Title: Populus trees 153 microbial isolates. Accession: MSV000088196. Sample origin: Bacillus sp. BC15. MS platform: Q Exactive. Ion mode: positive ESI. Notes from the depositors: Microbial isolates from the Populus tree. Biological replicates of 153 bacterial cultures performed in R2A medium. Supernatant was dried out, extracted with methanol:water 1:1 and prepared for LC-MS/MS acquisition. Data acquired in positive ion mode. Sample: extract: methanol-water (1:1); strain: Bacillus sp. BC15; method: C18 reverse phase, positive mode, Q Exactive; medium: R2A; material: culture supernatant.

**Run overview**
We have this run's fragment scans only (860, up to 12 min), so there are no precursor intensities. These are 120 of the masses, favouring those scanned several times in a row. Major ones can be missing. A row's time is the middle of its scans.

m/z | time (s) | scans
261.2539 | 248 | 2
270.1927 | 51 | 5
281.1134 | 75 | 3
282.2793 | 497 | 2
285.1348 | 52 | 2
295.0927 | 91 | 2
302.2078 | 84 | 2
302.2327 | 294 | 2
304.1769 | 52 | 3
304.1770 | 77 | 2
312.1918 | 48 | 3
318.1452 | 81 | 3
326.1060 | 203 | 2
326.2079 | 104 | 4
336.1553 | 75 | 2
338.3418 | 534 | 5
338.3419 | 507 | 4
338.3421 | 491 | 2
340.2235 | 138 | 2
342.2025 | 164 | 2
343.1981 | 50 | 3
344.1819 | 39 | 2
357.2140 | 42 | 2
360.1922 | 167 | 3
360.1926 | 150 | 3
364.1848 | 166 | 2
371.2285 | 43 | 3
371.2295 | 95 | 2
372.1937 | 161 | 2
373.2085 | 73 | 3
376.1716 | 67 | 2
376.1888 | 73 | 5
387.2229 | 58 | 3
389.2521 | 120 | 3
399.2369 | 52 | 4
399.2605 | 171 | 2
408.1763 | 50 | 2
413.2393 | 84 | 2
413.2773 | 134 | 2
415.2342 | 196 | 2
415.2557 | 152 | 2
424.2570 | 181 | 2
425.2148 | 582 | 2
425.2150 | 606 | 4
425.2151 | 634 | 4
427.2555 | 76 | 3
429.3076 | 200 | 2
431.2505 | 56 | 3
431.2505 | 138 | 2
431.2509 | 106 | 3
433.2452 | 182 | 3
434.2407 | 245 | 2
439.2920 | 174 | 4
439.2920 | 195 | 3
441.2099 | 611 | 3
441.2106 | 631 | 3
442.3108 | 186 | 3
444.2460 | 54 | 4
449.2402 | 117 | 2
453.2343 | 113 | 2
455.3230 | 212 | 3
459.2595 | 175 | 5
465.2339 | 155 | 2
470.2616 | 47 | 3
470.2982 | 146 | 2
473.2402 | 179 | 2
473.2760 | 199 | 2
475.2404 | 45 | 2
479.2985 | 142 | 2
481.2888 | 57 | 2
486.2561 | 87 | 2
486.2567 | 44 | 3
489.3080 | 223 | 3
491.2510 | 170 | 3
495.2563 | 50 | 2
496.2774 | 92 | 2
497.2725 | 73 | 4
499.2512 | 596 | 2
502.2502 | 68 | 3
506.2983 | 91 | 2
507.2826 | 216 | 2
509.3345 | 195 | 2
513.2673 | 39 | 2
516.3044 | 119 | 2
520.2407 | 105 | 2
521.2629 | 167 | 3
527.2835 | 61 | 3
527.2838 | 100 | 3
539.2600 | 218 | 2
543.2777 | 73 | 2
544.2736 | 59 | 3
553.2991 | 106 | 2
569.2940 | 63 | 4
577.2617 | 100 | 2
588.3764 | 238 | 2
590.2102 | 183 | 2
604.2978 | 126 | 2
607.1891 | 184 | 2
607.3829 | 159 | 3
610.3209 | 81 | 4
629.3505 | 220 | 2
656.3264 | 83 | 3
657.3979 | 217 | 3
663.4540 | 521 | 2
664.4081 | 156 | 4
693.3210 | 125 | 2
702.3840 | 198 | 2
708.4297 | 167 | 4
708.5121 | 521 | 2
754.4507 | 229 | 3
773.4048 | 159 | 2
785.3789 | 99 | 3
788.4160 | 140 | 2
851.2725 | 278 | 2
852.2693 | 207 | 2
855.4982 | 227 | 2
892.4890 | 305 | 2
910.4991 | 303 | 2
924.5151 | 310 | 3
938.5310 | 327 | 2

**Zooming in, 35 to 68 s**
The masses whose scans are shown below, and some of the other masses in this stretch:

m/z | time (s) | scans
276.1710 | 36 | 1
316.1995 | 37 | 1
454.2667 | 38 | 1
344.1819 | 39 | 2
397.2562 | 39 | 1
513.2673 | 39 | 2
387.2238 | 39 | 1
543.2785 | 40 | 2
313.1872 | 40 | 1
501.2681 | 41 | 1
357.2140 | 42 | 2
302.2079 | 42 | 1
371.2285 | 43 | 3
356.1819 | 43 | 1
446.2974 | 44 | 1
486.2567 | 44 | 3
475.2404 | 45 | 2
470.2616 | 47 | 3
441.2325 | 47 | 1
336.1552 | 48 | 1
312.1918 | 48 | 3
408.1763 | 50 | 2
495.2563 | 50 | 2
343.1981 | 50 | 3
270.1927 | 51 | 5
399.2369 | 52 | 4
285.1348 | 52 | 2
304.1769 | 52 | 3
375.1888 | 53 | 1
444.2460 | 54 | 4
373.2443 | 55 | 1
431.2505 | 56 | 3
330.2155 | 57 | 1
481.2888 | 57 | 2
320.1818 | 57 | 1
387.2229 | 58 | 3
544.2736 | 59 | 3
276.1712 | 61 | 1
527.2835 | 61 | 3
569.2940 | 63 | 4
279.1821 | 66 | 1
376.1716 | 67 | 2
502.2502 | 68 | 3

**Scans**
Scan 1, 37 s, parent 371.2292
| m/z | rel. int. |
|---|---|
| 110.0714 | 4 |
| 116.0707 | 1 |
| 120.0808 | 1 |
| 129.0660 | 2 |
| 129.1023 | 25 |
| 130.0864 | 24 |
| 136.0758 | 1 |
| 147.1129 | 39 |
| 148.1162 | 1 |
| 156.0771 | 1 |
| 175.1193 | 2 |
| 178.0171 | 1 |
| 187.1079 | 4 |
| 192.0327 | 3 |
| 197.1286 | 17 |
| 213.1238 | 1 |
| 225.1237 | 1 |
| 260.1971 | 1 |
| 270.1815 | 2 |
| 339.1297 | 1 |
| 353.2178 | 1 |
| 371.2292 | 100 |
C17H31N4O5+; most likely C17H30N4O5 as [M+H]+. No structure assigned. Likely class: Polypeptides.
Ranked candidates for C17H30N4O5 [M+H]+: Pyroglutamylisoleucyllysine, CCC(C)C(NC(=O)C1CCC(=O)N1)C(=O)NC(CCCCN)C(=O)O, p=0.24; PyroGlu-Leu-Lys, CC(C)CC(NC(=O)C1CCC(=O)N1)C(=O)NC(CCCCN)C(=O)O, p=0.18; none of these, p=0.58
Assigned peaks: 110.0714 = C5H8N3+; 129.0660 = C5H9N2O2+; 130.0864 = C6H12NO2+; 147.1129 = C6H15N2O2+; 175.1193 = C6H15N4O2+ (loss of C11H16O3); 187.1079 = C8H15N2O3+ (loss of C9H16N2O2); 197.1286 = C10H17N2O2+ (loss of C7H14N2O3); 270.1815 = C13H24N3O3+ (loss of C4H7NO2); 371.2292 = C17H31N4O5+ (precursor)

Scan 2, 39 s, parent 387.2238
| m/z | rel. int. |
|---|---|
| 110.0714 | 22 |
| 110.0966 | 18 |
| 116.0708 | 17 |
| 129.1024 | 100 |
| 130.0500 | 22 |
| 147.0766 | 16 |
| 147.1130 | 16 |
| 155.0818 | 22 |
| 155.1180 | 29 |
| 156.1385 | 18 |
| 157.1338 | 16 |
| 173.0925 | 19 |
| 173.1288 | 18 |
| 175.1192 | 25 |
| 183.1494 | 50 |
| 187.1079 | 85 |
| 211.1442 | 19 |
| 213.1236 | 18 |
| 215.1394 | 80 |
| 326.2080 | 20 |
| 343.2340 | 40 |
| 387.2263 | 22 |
C17H31N4O6+; most likely C17H30N4O6 as [M+H]+. No structure assigned.
Assigned peaks: 110.0714 = C5H8N3+; 110.0966 = C7H12N+; 116.0708 = C5H10NO2+; 130.0500 = C5H8NO3+; 147.0766 = C5H11N2O3+; 147.1130 = C6H15N2O2+; 155.0818 = C7H11N2O2+; 155.1180 = C8H15N2O+; 156.1385 = C9H18NO+; 157.1338 = C8H17N2O+; 173.0925 = C7H13N2O3+; 173.1288 = C8H17N2O2+; 175.1192 = C6H15N4O2+; 183.1494 = C10H19N2O+; 187.1079 = C8H15N2O3+; 211.1442 = C11H19N2O2+ (loss of C6H12N2O4); 213.1236 = C10H17N2O3+ (loss of C7H14N2O3); 215.1394 = C10H19N2O3+ (loss of C7H12N2O3); 326.2080 = C16H28N3O4+ (loss of CH3NO2); 343.2340 = C16H31N4O4+ (loss of CO2); 387.2263 = C17H31N4O6+ (precursor)

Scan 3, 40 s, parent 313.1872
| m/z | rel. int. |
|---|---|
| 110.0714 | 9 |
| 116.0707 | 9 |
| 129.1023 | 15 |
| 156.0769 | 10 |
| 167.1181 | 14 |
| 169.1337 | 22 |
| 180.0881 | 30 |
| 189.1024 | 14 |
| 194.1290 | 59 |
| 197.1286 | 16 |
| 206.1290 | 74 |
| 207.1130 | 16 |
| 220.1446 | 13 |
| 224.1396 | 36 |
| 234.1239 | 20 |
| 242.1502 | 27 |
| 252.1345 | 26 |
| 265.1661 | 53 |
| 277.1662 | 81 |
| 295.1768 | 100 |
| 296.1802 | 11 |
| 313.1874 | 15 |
C14H25N4O4+; most likely C14H24N4O4 as [M+H]+. No structure assigned. Likely class: Carboxylic acids and derivatives.
Assigned peaks: 110.0714 = C5H8N3+; 116.0707 = C5H10NO2+ (loss of C9H15N3O2); 156.0769 = C6H10N3O2+ (loss of C8H15NO2); 167.1181 = C9H15N2O+ (loss of C5H10N2O3); 169.1337 = C9H17N2O+ (loss of C5H8N2O3); 189.1024 = C11H13N2O+; 194.1290 = C10H16N3O+ (loss of C4H9NO3); 197.1286 = C10H17N2O2+ (loss of C4H8N2O2); 206.1290 = C11H16N3O+ (loss of C3H9NO3); 207.1130 = C11H15N2O2+ (loss of C3H10N2O2); 220.1446 = C12H18N3O+ (loss of C2H7NO3); 224.1396 = C11H18N3O2+ (loss of C3H7NO2); 234.1239 = C12H16N3O2+; 242.1502 = C11H20N3O3+ (loss of C3H5NO); 252.1345 = C12H18N3O3+ (loss of C2H7NO); 265.1661 = C13H21N4O2+ (loss of CH4O2); 277.1662 = C14H21N4O2+ (loss of 2 H2O); 295.1768 = C14H23N4O3+ (loss of H2O); 313.1874 = C14H25N4O4+ (precursor)

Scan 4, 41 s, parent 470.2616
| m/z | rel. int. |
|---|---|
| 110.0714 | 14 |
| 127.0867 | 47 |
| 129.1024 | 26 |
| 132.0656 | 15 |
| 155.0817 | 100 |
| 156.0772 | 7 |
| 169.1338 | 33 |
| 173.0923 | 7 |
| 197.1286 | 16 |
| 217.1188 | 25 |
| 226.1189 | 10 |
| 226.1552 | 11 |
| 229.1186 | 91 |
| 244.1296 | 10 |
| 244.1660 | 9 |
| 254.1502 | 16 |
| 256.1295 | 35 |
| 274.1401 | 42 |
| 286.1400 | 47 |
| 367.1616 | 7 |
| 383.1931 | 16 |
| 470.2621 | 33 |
C21H36N5O7+; most likely C21H35N5O7 as [M+H]+. No structure assigned. Likely class: Polypeptides.
Assigned peaks: 110.0714 = C5H8N3+; 127.0867 = C6H11N2O+; 132.0656 = C5H10NO3+; 155.0817 = C7H11N2O2+; 156.0772 = C6H10N3O2+; 169.1338 = C9H17N2O+; 173.0923 = C7H13N2O3+; 197.1286 = C10H17N2O2+; 217.1188 = C9H17N2O4+; 226.1189 = C10H16N3O3+; 226.1552 = C11H20N3O2+; 229.1186 = C10H17N2O4+; 244.1296 = C10H18N3O4+; 244.1660 = C11H22N3O3+; 254.1502 = C12H20N3O3+; 256.1295 = C11H18N3O4+; 274.1401 = C11H20N3O5+ (loss of C10H16N2O2); 286.1400 = C12H20N3O5+ (loss of C9H16N2O2); 367.1616 = C16H23N4O6+ (loss of C5H13NO); 383.1931 = C17H27N4O6+ (loss of C4H9NO); 470.2621 = C21H36N5O7+ (precursor)

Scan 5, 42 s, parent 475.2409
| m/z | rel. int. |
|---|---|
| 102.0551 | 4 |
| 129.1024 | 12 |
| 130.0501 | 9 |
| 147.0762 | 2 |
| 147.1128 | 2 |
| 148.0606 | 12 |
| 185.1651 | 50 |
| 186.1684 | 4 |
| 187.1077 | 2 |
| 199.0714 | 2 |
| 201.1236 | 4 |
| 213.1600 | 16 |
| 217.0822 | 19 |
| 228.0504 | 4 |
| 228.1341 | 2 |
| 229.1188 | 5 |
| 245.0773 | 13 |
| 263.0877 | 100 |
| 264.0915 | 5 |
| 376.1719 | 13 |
C20H35N4O9+; most likely C20H34N4O9 as [M+H]+. No structure assigned. Likely class: Polypeptides.
Assigned peaks: 130.0501 = C5H8NO3+; 148.0606 = C5H10NO4+; 185.1651 = C10H21N2O+; 213.1600 = C11H21N2O2+; 217.0822 = C8H13N2O5+; 228.0504 = C9H10NO6+; 229.1188 = C10H17N2O4+; 245.0773 = C9H13N2O6+; 263.0877 = C9H15N2O7+; 376.1719 = C15H26N3O8+ (loss of C5H9NO)

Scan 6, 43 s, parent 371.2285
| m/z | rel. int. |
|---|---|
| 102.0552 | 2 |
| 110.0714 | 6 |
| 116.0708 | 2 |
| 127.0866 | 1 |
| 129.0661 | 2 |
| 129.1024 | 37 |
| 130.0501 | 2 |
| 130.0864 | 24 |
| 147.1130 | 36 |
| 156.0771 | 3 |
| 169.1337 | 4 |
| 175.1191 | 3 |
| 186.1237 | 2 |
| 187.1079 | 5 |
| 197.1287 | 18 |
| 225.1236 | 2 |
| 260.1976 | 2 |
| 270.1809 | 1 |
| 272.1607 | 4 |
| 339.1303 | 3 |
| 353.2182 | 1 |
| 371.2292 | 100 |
C17H31N4O5+; most likely C17H30N4O5 as [M+H]+. No structure assigned.
Ranked candidates for C17H30N4O5 [M+H]+: Pyroglutamylisoleucyllysine, CCC(C)C(NC(=O)C1CCC(=O)N1)C(=O)NC(CCCCN)C(=O)O, p=0.24; PyroGlu-Leu-Lys, CC(C)CC(NC(=O)C1CCC(=O)N1)C(=O)NC(CCCCN)C(=O)O, p=0.18; none of these, p=0.58
Assigned peaks: 102.0552 = C4H8NO2+; 110.0714 = C5H8N3+; 116.0708 = C5H10NO2+; 127.0866 = C6H11N2O+; 129.0661 = C5H9N2O2+; 130.0501 = C5H8NO3+; 130.0864 = C6H12NO2+; 147.1130 = C6H15N2O2+; 156.0771 = C6H10N3O2+; 169.1337 = C9H17N2O+; 175.1191 = C6H15N4O2+ (loss of C11H16O3); 186.1237 = C8H16N3O2+ (loss of C9H15NO3); 187.1079 = C8H15N2O3+ (loss of C9H16N2O2); 197.1287 = C10H17N2O2+ (loss of C7H14N2O3); 225.1236 = C11H17N2O3+ (loss of C6H14N2O2); 260.1976 = C12H26N3O3+ (loss of C5H5NO2); 272.1607 = C12H22N3O4+ (loss of C5H9NO); 353.2182 = C17H29N4O4+ (loss of H2O); 371.2292 = C17H31N4O5+ (precursor)

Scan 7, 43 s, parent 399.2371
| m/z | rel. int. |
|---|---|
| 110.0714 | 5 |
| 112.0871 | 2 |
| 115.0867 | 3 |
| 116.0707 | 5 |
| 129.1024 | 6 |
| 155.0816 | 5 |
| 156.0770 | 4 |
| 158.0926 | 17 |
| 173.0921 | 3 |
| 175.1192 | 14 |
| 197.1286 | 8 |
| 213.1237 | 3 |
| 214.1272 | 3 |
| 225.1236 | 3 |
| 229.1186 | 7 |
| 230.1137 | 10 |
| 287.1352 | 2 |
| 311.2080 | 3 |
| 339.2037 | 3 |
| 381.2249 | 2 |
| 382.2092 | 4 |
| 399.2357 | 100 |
C17H31N6O5+; most likely C17H30N6O5 as [M+H]+. No structure assigned.
Assigned peaks: 110.0714 = C5H8N3+; 112.0871 = C5H10N3+; 115.0867 = C5H11N2O+; 116.0707 = C5H10NO2+; 155.0816 = C7H11N2O2+; 156.0770 = C6H10N3O2+; 158.0926 = C6H12N3O2+; 173.0921 = C7H13N2O3+; 175.1192 = C6H15N4O2+; 197.1286 = C10H17N2O2+; 213.1237 = C10H17N2O3+ (loss of C7H14N4O2); 225.1236 = C11H17N2O3+ (loss of C6H14N4O2); 229.1186 = C10H17N2O4+ (loss of C7H14N4O); 230.1137 = C9H16N3O4+ (loss of C8H15N3O); 287.1352 = C11H19N4O5+ (loss of C6H12N2); 311.2080 = C15H27N4O3+ (loss of C2H4N2O2); 339.2037 = C16H27N4O4+ (loss of CH4N2O); 381.2249 = C17H29N6O4+ (loss of H2O); 382.2092 = C17H28N5O5+ (loss of NH3); 399.2357 = C17H31N6O5+ (precursor)

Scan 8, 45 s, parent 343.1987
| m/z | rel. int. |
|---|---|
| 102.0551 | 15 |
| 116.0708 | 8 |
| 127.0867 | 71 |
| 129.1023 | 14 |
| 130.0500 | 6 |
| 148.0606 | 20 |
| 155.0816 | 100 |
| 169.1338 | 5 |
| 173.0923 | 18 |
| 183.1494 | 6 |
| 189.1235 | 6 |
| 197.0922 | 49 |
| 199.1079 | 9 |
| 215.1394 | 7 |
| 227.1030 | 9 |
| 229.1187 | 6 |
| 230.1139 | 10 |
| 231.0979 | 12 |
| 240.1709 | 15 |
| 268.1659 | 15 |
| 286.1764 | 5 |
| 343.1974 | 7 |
C15H27N4O5+; most likely C15H26N4O5 as [M+H]+. No structure assigned. Likely class: Polypeptides.
Assigned peaks: 102.0551 = C4H8NO2+; 116.0708 = C5H10NO2+; 127.0867 = C6H11N2O+; 130.0500 = C5H8NO3+; 148.0606 = C5H10NO4+ (loss of C10H17N3O); 155.0816 = C7H11N2O2+ (loss of C8H16N2O3); 169.1338 = C9H17N2O+ (loss of C6H10N2O4); 173.0923 = C7H13N2O3+ (loss of C8H14N2O2); 183.1494 = C10H19N2O+ (loss of C5H8N2O4); 189.1235 = C8H17N2O3+ (loss of C7H10N2O2); 197.0922 = C9H13N2O3+ (loss of C6H14N2O2); 199.1079 = C9H15N2O3+ (loss of C6H12N2O2); 215.1394 = C10H19N2O3+ (loss of C5H8N2O2); 227.1030 = C10H15N2O4+ (loss of C5H12N2O); 229.1187 = C10H17N2O4+ (loss of C5H10N2O); 230.1139 = C9H16N3O4+ (loss of C6H11NO); 231.0979 = C9H15N2O5+ (loss of C6H12N2); 240.1709 = C12H22N3O2+ (loss of C3H5NO3); 268.1659 = C13H22N3O3+ (loss of C2H5NO2); 286.1764 = C13H24N3O4+ (loss of C2H3NO); 343.1974 = C15H27N4O5+ (precursor)

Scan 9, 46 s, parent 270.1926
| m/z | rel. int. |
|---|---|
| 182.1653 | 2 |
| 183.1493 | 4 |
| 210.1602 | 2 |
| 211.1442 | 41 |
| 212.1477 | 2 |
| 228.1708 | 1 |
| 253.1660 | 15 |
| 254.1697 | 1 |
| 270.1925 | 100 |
C12H24N5O2+; most likely C12H23N5O2 as [M+H]+. No structure assigned. Likely class: Carboxylic acids and derivatives.
Ranked candidates for C12H23N5O2 [M+H]+: cyclo(L-Leu-Arg), CC(C)CC1NC(=O)C(CCCNC(=N)N)NC1=O, p=0.43; CCC(C)C1NC(=O)C(CCCNC(=N)N)NC1=O (in silico), p=0.04; none of these, p=0.53
Assigned peaks: 183.1493 = C10H19N2O+ (loss of C2H5N3O); 210.1602 = C11H20N3O+ (loss of CH4N2O); 211.1442 = C11H19N2O2+ (loss of CH5N3); 253.1660 = C12H21N4O2+ (loss of NH3); 270.1925 = C12H24N5O2+ (precursor)

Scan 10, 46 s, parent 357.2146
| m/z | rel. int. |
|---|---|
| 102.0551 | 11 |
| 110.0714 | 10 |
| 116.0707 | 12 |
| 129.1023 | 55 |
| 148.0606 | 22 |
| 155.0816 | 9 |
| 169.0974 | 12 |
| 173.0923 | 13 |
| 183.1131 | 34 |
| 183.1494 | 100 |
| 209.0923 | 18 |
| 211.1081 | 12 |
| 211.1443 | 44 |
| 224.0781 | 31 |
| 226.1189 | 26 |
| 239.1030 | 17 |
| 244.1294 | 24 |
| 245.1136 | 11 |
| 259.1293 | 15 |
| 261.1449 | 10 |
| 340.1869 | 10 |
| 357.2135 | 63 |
C16H29N4O5+; most likely C16H28N4O5 as [M+H]+. No structure assigned.
Assigned peaks: 102.0551 = C4H8NO2+; 110.0714 = C5H8N3+; 116.0707 = C5H10NO2+; 148.0606 = C5H10NO4+; 155.0816 = C7H11N2O2+; 169.0974 = C8H13N2O2+ (loss of C8H16N2O3); 173.0923 = C7H13N2O3+ (loss of C9H16N2O2); 183.1131 = C9H15N2O2+ (loss of C7H14N2O3); 183.1494 = C10H19N2O+ (loss of C6H10N2O4); 209.0923 = C10H13N2O3+ (loss of C6H16N2O2); 211.1081 = C10H15N2O3+ (loss of C6H14N2O2); 211.1443 = C11H19N2O2+ (loss of C5H10N2O3); 226.1189 = C10H16N3O3+ (loss of C6H13NO2); 239.1030 = C11H15N2O4+ (loss of C5H14N2O); 244.1294 = C10H18N3O4+ (loss of C6H11NO); 245.1136 = C10H17N2O5+ (loss of C6H12N2); 259.1293 = C11H19N2O5+ (loss of C5H10N2); 261.1449 = C11H21N2O5+ (loss of C5H8N2); 340.1869 = C16H26N3O5+ (loss of NH3); 357.2135 = C16H29N4O5+ (precursor)

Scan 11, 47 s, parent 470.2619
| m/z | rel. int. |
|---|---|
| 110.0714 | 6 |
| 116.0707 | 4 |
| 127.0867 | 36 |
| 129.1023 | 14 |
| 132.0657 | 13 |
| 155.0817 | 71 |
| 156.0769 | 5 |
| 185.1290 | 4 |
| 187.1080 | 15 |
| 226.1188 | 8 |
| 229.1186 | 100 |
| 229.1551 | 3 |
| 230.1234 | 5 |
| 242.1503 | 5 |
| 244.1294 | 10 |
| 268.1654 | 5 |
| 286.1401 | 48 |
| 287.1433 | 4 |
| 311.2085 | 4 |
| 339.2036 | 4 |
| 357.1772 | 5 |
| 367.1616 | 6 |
C21H36N5O7+; most likely C21H35N5O7 as [M+H]+. No structure assigned.
Assigned peaks: 110.0714 = C5H8N3+; 127.0867 = C6H11N2O+; 132.0657 = C5H10NO3+; 155.0817 = C7H11N2O2+; 156.0769 = C6H10N3O2+; 185.1290 = C9H17N2O2+; 187.1080 = C8H15N2O3+; 226.1188 = C10H16N3O3+; 229.1186 = C10H17N2O4+; 242.1503 = C11H20N3O3+; 244.1294 = C10H18N3O4+; 268.1654 = C13H22N3O3+; 286.1401 = C12H20N3O5+ (loss of C9H16N2O2); 311.2085 = C15H27N4O3+ (loss of C6H9NO4); 339.2036 = C16H27N4O4+ (loss of C5H9NO3); 357.1772 = C15H25N4O6+ (loss of C6H11NO); 367.1616 = C16H23N4O6+ (loss of C5H13NO)

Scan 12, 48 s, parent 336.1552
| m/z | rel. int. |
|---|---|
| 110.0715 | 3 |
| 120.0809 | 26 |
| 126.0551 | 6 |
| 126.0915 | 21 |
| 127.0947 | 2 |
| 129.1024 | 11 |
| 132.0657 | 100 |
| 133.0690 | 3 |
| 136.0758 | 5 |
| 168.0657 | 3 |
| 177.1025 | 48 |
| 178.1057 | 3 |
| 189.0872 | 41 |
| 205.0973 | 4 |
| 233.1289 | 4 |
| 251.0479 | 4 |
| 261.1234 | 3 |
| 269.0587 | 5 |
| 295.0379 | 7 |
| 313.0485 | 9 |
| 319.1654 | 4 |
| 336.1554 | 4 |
C16H22N3O5+; most likely C16H21N3O5 as [M+H]+. No structure assigned. A better scan would help confirm this.
Ranked candidates for C16H21N3O5 [M+H]+: NC(Cc1ccccc1)C(=O)NCC(=O)N1CC(O)CC1C(=O)O (in silico), p=0.12; NC(Cc1ccccc1)C(=O)N1CC(O)CC1C(=O)NCC(=O)O (in silico), p=0.05; none of these, p=0.83
Assigned peaks: 126.0551 = C6H8NO2+; 126.0915 = C7H12NO+; 132.0657 = C5H10NO3+; 136.0758 = C8H10NO+; 177.1025 = C10H13N2O+ (loss of C6H9NO4); 189.0872 = C7H13N2O4+ (loss of C9H9NO); 205.0973 = C11H13N2O2+ (loss of C5H9NO3); 233.1289 = C13H17N2O2+ (loss of C3H5NO3); 336.1554 = C16H22N3O5+ (precursor)

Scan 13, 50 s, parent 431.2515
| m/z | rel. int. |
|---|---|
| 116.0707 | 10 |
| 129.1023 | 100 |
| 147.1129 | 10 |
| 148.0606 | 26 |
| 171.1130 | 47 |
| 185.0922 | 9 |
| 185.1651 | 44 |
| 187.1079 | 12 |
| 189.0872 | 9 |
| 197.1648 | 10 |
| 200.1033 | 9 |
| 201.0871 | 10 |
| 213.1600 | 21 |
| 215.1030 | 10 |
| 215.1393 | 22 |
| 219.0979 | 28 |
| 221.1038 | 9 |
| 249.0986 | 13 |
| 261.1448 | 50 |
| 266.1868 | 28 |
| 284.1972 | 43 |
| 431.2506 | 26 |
C19H35N4O7+; most likely C19H34N4O7 as [M+H]+. No structure assigned. Likely class: Polypeptides.
Assigned peaks: 116.0707 = C5H10NO2+; 147.1129 = C6H15N2O2+; 148.0606 = C5H10NO4+; 171.1130 = C8H15N2O2+; 185.0922 = C8H13N2O3+; 185.1651 = C10H21N2O+; 187.1079 = C8H15N2O3+; 189.0872 = C7H13N2O4+; 197.1648 = C11H21N2O+; 200.1033 = C8H14N3O3+; 201.0871 = C8H13N2O4+; 213.1600 = C11H21N2O2+; 215.1030 = C9H15N2O4+; 215.1393 = C10H19N2O3+; 219.0979 = C8H15N2O5+; 261.1448 = C11H21N2O5+ (loss of C8H14N2O2); 266.1868 = C14H24N3O2+ (loss of C5H11NO5); 284.1972 = C14H26N3O3+ (loss of C5H9NO4); 431.2506 = C19H35N4O7+ (precursor)

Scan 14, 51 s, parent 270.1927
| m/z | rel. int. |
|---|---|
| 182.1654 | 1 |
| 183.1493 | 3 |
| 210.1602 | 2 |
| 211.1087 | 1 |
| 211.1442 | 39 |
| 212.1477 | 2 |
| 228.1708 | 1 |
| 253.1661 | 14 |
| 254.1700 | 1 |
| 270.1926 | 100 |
C12H24N5O2+; most likely C12H23N5O2 as [M+H]+. No structure assigned.
Ranked candidates for C12H23N5O2 [M+H]+: cyclo(L-Leu-Arg), CC(C)CC1NC(=O)C(CCCNC(=N)N)NC1=O, p=0.43; CCC(C)C1NC(=O)C(CCCNC(=N)N)NC1=O (in silico), p=0.04; none of these, p=0.53
Assigned peaks: 183.1493 = C10H19N2O+ (loss of C2H5N3O); 210.1602 = C11H20N3O+ (loss of CH4N2O); 211.1442 = C11H19N2O2+ (loss of CH5N3); 253.1661 = C12H21N4O2+ (loss of NH3); 270.1926 = C12H24N5O2+ (precursor)

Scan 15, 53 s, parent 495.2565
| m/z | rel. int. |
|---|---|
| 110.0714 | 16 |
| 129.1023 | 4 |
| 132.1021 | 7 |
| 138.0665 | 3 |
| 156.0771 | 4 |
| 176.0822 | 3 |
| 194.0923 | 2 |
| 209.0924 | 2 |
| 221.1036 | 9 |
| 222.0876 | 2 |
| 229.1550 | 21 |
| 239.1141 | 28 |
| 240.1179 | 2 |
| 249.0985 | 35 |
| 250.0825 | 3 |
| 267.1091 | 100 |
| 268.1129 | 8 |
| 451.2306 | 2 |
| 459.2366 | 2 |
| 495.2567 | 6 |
Composition C22H35N6O7+; not identified further. Likely class: Polypeptides.
Assigned peaks: 110.0714 = C5H8N3+; 132.1021 = C6H14NO2+; 156.0771 = C6H10N3O2+; 221.1036 = C10H13N4O2+; 229.1550 = C11H21N2O3+; 239.1141 = C10H15N4O3+; 249.0985 = C11H13N4O3+; 267.1091 = C11H15N4O4+; 495.2567 = C22H35N6O7+ (precursor)

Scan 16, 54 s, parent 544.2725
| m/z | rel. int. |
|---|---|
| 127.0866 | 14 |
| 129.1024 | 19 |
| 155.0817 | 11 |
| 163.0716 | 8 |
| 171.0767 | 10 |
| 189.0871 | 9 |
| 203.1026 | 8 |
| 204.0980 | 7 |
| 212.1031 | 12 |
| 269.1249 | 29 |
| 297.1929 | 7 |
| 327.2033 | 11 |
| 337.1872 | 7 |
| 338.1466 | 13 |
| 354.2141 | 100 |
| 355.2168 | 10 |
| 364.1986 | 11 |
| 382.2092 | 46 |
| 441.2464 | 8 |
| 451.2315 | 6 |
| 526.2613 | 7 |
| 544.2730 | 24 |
Ion formula probably C22H38N7O9+.
Assigned peaks: 127.0866 = C6H11N2O+; 155.0817 = C7H11N2O2+; 163.0716 = C5H11N2O4+; 171.0767 = C7H11N2O3+; 189.0871 = C7H13N2O4+; 203.1026 = C8H15N2O4+; 204.0980 = C7H14N3O4+; 212.1031 = C9H14N3O3+; 269.1249 = C11H17N4O4+; 297.1929 = C14H25N4O3+; 327.2033 = C15H27N4O4+; 338.1466 = C14H20N5O5+; 354.2141 = C16H28N5O4+ (loss of C6H10N2O5); 364.1986 = C17H26N5O4+ (loss of C5H12N2O5); 382.2092 = C17H28N5O5+ (loss of C5H10N2O4); 441.2464 = C19H33N6O6+ (loss of C3H5NO3); 451.2315 = C20H31N6O6+ (loss of C2H7NO3); 526.2613 = C22H36N7O8+ (loss of H2O); 544.2730 = C22H38N7O9+ (precursor)

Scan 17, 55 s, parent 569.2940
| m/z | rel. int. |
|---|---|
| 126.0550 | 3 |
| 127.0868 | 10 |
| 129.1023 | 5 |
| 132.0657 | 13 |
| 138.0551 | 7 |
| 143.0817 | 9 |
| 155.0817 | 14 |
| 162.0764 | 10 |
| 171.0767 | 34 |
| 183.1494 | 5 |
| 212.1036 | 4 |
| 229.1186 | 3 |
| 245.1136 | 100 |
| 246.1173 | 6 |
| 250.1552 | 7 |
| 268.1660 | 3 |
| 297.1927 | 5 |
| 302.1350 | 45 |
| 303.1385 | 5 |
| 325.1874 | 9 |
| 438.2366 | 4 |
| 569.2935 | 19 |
C25H41N6O9+; most likely C25H40N6O9 as [M+H]+. No structure assigned.
Assigned peaks: 127.0868 = C6H11N2O+; 132.0657 = C5H10NO3+; 138.0551 = C7H8NO2+; 143.0817 = C6H11N2O2+; 155.0817 = C7H11N2O2+; 162.0764 = C6H12NO4+; 171.0767 = C7H11N2O3+; 183.1494 = C10H19N2O+; 212.1036 = C9H14N3O3+; 245.1136 = C10H17N2O5+; 250.1552 = C13H20N3O2+; 297.1927 = C14H25N4O3+; 302.1350 = C12H20N3O6+; 325.1874 = C15H25N4O4+; 569.2935 = C25H41N6O9+ (precursor)

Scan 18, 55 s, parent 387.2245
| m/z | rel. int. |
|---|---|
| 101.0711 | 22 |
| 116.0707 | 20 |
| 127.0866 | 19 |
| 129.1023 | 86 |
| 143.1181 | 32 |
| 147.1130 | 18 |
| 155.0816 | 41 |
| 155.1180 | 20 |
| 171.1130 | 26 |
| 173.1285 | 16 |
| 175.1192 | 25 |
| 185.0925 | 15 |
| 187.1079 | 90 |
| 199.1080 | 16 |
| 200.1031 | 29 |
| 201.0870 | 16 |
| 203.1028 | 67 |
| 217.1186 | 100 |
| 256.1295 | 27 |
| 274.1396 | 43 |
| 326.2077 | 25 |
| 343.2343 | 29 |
C17H31N4O6+; most likely C17H30N4O6 as [M+H]+. No structure assigned.
Assigned peaks: 101.0711 = C4H9N2O+; 116.0707 = C5H10NO2+; 127.0866 = C6H11N2O+; 143.1181 = C7H15N2O+; 147.1130 = C6H15N2O2+; 155.0816 = C7H11N2O2+; 155.1180 = C8H15N2O+; 171.1130 = C8H15N2O2+; 173.1285 = C8H17N2O2+; 175.1192 = C6H15N4O2+; 185.0925 = C8H13N2O3+; 187.1079 = C8H15N2O3+; 199.1080 = C9H15N2O3+ (loss of C8H16N2O3); 200.1031 = C8H14N3O3+ (loss of C9H17NO3); 201.0870 = C8H13N2O4+ (loss of C9H18N2O2); 203.1028 = C8H15N2O4+ (loss of C9H16N2O2); 217.1186 = C9H17N2O4+ (loss of C8H14N2O2); 256.1295 = C11H18N3O4+ (loss of C6H13NO2); 274.1396 = C11H20N3O5+ (loss of C6H11NO); 326.2077 = C16H28N3O4+ (loss of CH3NO2); 343.2343 = C16H31N4O4+ (loss of CO2)

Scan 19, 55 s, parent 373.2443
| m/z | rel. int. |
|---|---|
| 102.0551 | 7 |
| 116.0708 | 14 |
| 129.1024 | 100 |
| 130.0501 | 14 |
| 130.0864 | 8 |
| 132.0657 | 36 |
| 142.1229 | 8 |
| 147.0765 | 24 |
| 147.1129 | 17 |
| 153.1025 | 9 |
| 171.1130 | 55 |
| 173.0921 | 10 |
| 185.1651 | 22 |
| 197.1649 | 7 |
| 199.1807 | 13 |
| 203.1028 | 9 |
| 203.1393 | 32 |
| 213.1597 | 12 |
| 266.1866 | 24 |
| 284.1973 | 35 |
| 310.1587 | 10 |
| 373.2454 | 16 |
C17H33N4O5+; most likely C17H32N4O5 as [M+H]+. No structure assigned. A better scan would help confirm this.
Assigned peaks: 102.0551 = C4H8NO2+; 116.0708 = C5H10NO2+; 130.0501 = C5H8NO3+; 130.0864 = C6H12NO2+; 132.0657 = C5H10NO3+; 142.1229 = C8H16NO+; 147.0765 = C5H11N2O3+; 147.1129 = C6H15N2O2+; 153.1025 = C8H13N2O+; 171.1130 = C8H15N2O2+; 173.0921 = C7H13N2O3+; 185.1651 = C10H21N2O+ (loss of C7H12N2O4); 197.1649 = C11H21N2O+ (loss of C6H12N2O4); 199.1807 = C11H23N2O+ (loss of C6H10N2O4); 203.1028 = C8H15N2O4+ (loss of C9H18N2O); 203.1393 = C9H19N2O3+ (loss of C8H14N2O2); 213.1597 = C11H21N2O2+ (loss of C6H12N2O3); 266.1866 = C14H24N3O2+ (loss of C3H9NO3); 284.1973 = C14H26N3O3+ (loss of C3H7NO2); 373.2454 = C17H33N4O5+ (precursor)

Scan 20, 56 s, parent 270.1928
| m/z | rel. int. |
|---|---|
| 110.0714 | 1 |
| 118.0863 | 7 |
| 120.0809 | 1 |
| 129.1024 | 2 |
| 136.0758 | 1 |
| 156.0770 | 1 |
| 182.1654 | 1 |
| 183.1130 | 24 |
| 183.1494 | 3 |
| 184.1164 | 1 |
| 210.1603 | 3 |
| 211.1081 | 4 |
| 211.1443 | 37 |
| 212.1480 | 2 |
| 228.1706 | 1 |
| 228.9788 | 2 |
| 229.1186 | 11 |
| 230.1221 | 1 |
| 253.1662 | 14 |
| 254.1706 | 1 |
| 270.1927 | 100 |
C12H24N5O2+; most likely C12H23N5O2 as [M+H]+. No structure assigned. Likely class: Carboxylic acids and derivatives.
Ranked candidates for C12H23N5O2 [M+H]+: cyclo(L-Leu-Arg), CC(C)CC1NC(=O)C(CCCNC(=N)N)NC1=O, p=0.50; CCC(C)C1NC(=O)C(CCCNC(=N)N)NC1=O (in silico), p=0.06; none of these, p=0.44
Assigned peaks: 118.0863 = C5H12NO2+ (loss of C7H12N4); 183.1130 = C9H15N2O2+ (loss of C3H9N3); 183.1494 = C10H19N2O+ (loss of C2H5N3O); 210.1603 = C11H20N3O+ (loss of CH4N2O); 211.1443 = C11H19N2O2+ (loss of CH5N3); 253.1662 = C12H21N4O2+ (loss of NH3); 270.1927 = C12H24N5O2+ (precursor)

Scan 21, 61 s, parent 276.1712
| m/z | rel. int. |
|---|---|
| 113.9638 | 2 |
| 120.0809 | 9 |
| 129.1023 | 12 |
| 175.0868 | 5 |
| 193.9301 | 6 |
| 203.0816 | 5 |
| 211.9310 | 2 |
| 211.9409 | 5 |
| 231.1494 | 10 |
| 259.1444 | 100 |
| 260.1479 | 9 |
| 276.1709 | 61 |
C15H22N3O2+; most likely C15H21N3O2 as [M+H]+. No structure assigned. Likely class: Carboxylic acids and derivatives.
Ranked candidates for C15H21N3O2 [M+H]+: 3-(4-aminobutyl)-6-benzylpiperazine-2,5-dione, NCCCCC1NC(=O)C(Cc2ccccc2)NC1=O, p=0.39; none of these, p=0.61
Assigned peaks: 175.0868 = C10H11N2O+ (loss of C5H11NO); 203.0816 = C11H11N2O2+ (loss of C4H11N); 231.1494 = C14H19N2O+ (loss of CH3NO); 259.1444 = C15H19N2O2+ (loss of NH3); 276.1709 = C15H22N3O2+ (precursor)

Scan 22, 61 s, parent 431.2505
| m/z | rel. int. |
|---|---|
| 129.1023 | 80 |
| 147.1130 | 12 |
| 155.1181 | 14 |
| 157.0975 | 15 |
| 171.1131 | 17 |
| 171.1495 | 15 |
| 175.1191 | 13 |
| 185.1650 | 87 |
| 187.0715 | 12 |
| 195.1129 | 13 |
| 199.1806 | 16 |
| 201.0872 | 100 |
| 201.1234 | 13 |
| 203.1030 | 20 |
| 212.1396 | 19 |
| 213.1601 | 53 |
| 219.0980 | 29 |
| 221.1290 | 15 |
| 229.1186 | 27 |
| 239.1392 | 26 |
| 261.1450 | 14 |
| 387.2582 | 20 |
C19H35N4O7+; most likely C19H34N4O7 as [M+H]+. No structure assigned.
Assigned peaks: 147.1130 = C6H15N2O2+; 155.1181 = C8H15N2O+; 157.0975 = C7H13N2O2+; 171.1131 = C8H15N2O2+; 171.1495 = C9H19N2O+; 175.1191 = C6H15N4O2+; 185.1650 = C10H21N2O+; 187.0715 = C7H11N2O4+; 195.1129 = C10H15N2O2+; 199.1806 = C11H23N2O+; 201.0872 = C8H13N2O4+; 201.1234 = C9H17N2O3+; 203.1030 = C8H15N2O4+; 212.1396 = C10H18N3O2+; 213.1601 = C11H21N2O2+; 219.0980 = C8H15N2O5+; 221.1290 = C12H17N2O2+; 229.1186 = C10H17N2O4+; 239.1392 = C12H19N2O3+ (loss of C7H16N2O4); 261.1450 = C11H21N2O5+ (loss of C8H14N2O2)

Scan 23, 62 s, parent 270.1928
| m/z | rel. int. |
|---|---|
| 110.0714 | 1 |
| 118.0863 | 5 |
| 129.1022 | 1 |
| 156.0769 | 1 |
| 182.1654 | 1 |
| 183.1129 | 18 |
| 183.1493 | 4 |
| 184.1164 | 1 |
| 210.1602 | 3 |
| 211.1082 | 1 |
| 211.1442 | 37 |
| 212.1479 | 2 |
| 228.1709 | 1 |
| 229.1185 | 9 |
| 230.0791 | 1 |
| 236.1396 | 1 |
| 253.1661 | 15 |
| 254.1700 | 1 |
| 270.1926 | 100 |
C12H24N5O2+; most likely C12H23N5O2 as [M+H]+. No structure assigned. Likely class: Carboxylic acids and derivatives.
Ranked candidates for C12H23N5O2 [M+H]+: cyclo(L-Leu-Arg), CC(C)CC1NC(=O)C(CCCNC(=N)N)NC1=O, p=0.50; CCC(C)C1NC(=O)C(CCCNC(=N)N)NC1=O (in silico), p=0.06; none of these, p=0.44
Assigned peaks: 118.0863 = C5H12NO2+ (loss of C7H12N4); 183.1129 = C9H15N2O2+ (loss of C3H9N3); 183.1493 = C10H19N2O+ (loss of C2H5N3O); 210.1602 = C11H20N3O+ (loss of CH4N2O); 211.1442 = C11H19N2O2+ (loss of CH5N3); 253.1661 = C12H21N4O2+ (loss of NH3); 270.1926 = C12H24N5O2+ (precursor)

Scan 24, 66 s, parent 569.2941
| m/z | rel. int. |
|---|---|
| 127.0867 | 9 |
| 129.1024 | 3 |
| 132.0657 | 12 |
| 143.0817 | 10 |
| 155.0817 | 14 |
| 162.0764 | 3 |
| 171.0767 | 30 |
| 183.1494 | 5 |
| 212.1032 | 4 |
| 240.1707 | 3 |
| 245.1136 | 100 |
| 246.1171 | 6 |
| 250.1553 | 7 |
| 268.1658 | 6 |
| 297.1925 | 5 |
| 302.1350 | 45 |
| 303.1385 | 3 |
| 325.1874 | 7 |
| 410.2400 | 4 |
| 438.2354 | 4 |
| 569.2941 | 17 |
C25H41N6O9+; most likely C25H40N6O9 as [M+H]+. No structure assigned. Likely class: Polypeptides.
Assigned peaks: 127.0867 = C6H11N2O+; 132.0657 = C5H10NO3+; 143.0817 = C6H11N2O2+; 155.0817 = C7H11N2O2+; 171.0767 = C7H11N2O3+; 183.1494 = C10H19N2O+; 245.1136 = C10H17N2O5+; 250.1553 = C13H20N3O2+; 268.1658 = C13H22N3O3+; 297.1925 = C14H25N4O3+; 302.1350 = C12H20N3O6+; 325.1874 = C15H25N4O4+; 438.2354 = C20H32N5O6+ (loss of C5H9NO3); 569.2941 = C25H41N6O9+ (precursor)

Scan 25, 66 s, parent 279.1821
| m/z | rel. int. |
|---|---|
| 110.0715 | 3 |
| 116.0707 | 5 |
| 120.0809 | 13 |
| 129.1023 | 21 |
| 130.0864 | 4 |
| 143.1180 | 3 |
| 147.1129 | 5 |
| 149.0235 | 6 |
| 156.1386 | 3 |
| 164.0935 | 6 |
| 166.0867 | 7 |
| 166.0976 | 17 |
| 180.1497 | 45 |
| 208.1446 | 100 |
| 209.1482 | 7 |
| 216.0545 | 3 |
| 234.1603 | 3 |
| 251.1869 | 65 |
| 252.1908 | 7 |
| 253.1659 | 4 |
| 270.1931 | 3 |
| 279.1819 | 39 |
Ion formula probably C14H23N4O2+. Another ion of the same compound would help confirm this.
Assigned peaks: 116.0707 = C5H10NO2+ (loss of C9H13N3); 147.1129 = C6H15N2O2+ (loss of C8H8N2); 166.0867 = C9H12NO2+ (loss of C5H11N3); 166.0976 = C8H12N3O+ (loss of C6H11NO); 180.1497 = C10H18N3+ (loss of C4H5NO2); 208.1446 = C11H18N3O+ (loss of C3H5NO); 251.1869 = C13H23N4O+ (loss of CO); 279.1819 = C14H23N4O2+ (precursor)

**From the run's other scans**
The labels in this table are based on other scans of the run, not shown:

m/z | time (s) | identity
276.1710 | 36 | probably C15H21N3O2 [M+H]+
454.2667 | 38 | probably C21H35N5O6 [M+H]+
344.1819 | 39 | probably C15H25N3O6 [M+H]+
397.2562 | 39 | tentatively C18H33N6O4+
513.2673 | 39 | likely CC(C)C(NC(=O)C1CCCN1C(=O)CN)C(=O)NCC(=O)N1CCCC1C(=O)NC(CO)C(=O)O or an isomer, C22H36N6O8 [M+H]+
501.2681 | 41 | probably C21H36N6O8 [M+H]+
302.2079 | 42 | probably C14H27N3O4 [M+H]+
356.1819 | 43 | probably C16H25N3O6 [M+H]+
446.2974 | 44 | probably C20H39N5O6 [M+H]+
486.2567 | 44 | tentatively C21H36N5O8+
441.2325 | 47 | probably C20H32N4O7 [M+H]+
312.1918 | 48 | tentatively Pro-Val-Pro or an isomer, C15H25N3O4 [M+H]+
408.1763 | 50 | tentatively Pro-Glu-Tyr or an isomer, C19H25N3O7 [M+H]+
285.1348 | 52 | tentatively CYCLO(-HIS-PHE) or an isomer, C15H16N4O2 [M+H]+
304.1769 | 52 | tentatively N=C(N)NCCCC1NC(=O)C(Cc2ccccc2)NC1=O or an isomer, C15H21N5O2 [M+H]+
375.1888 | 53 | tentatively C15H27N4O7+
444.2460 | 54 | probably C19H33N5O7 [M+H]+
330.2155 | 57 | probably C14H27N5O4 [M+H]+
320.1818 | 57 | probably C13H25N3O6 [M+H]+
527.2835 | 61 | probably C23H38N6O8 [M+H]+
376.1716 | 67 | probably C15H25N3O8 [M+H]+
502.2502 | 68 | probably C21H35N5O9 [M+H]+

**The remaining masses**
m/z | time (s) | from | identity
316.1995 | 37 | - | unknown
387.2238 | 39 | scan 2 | probably C17H30N4O6 [M+H]+
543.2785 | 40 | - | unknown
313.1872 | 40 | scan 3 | probably C14H24N4O4 [M+H]+
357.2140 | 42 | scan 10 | probably C16H28N4O5 [M+H]+
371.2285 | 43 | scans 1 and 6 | probably C17H30N4O5 [M+H]+
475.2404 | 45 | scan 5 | probably C20H34N4O9 [M+H]+
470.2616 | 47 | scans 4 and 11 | probably C21H35N5O7 [M+H]+
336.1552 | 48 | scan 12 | probably C16H21N3O5 [M+H]+
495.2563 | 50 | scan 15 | C22H35N6O7+
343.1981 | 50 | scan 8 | probably C15H26N4O5 [M+H]+
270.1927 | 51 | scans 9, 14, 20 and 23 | probably C12H23N5O2 [M+H]+
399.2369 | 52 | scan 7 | probably C17H30N6O5 [M+H]+
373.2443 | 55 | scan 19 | probably C17H32N4O5 [M+H]+
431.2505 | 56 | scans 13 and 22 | probably C19H34N4O7 [M+H]+
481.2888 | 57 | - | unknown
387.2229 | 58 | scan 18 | probably C17H30N4O6 [M+H]+
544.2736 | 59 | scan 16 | tentatively C22H38N7O9+
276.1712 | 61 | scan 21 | probably C15H21N3O2 [M+H]+
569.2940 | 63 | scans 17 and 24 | probably C25H40N6O9 [M+H]+
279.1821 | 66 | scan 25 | tentatively C14H23N4O2+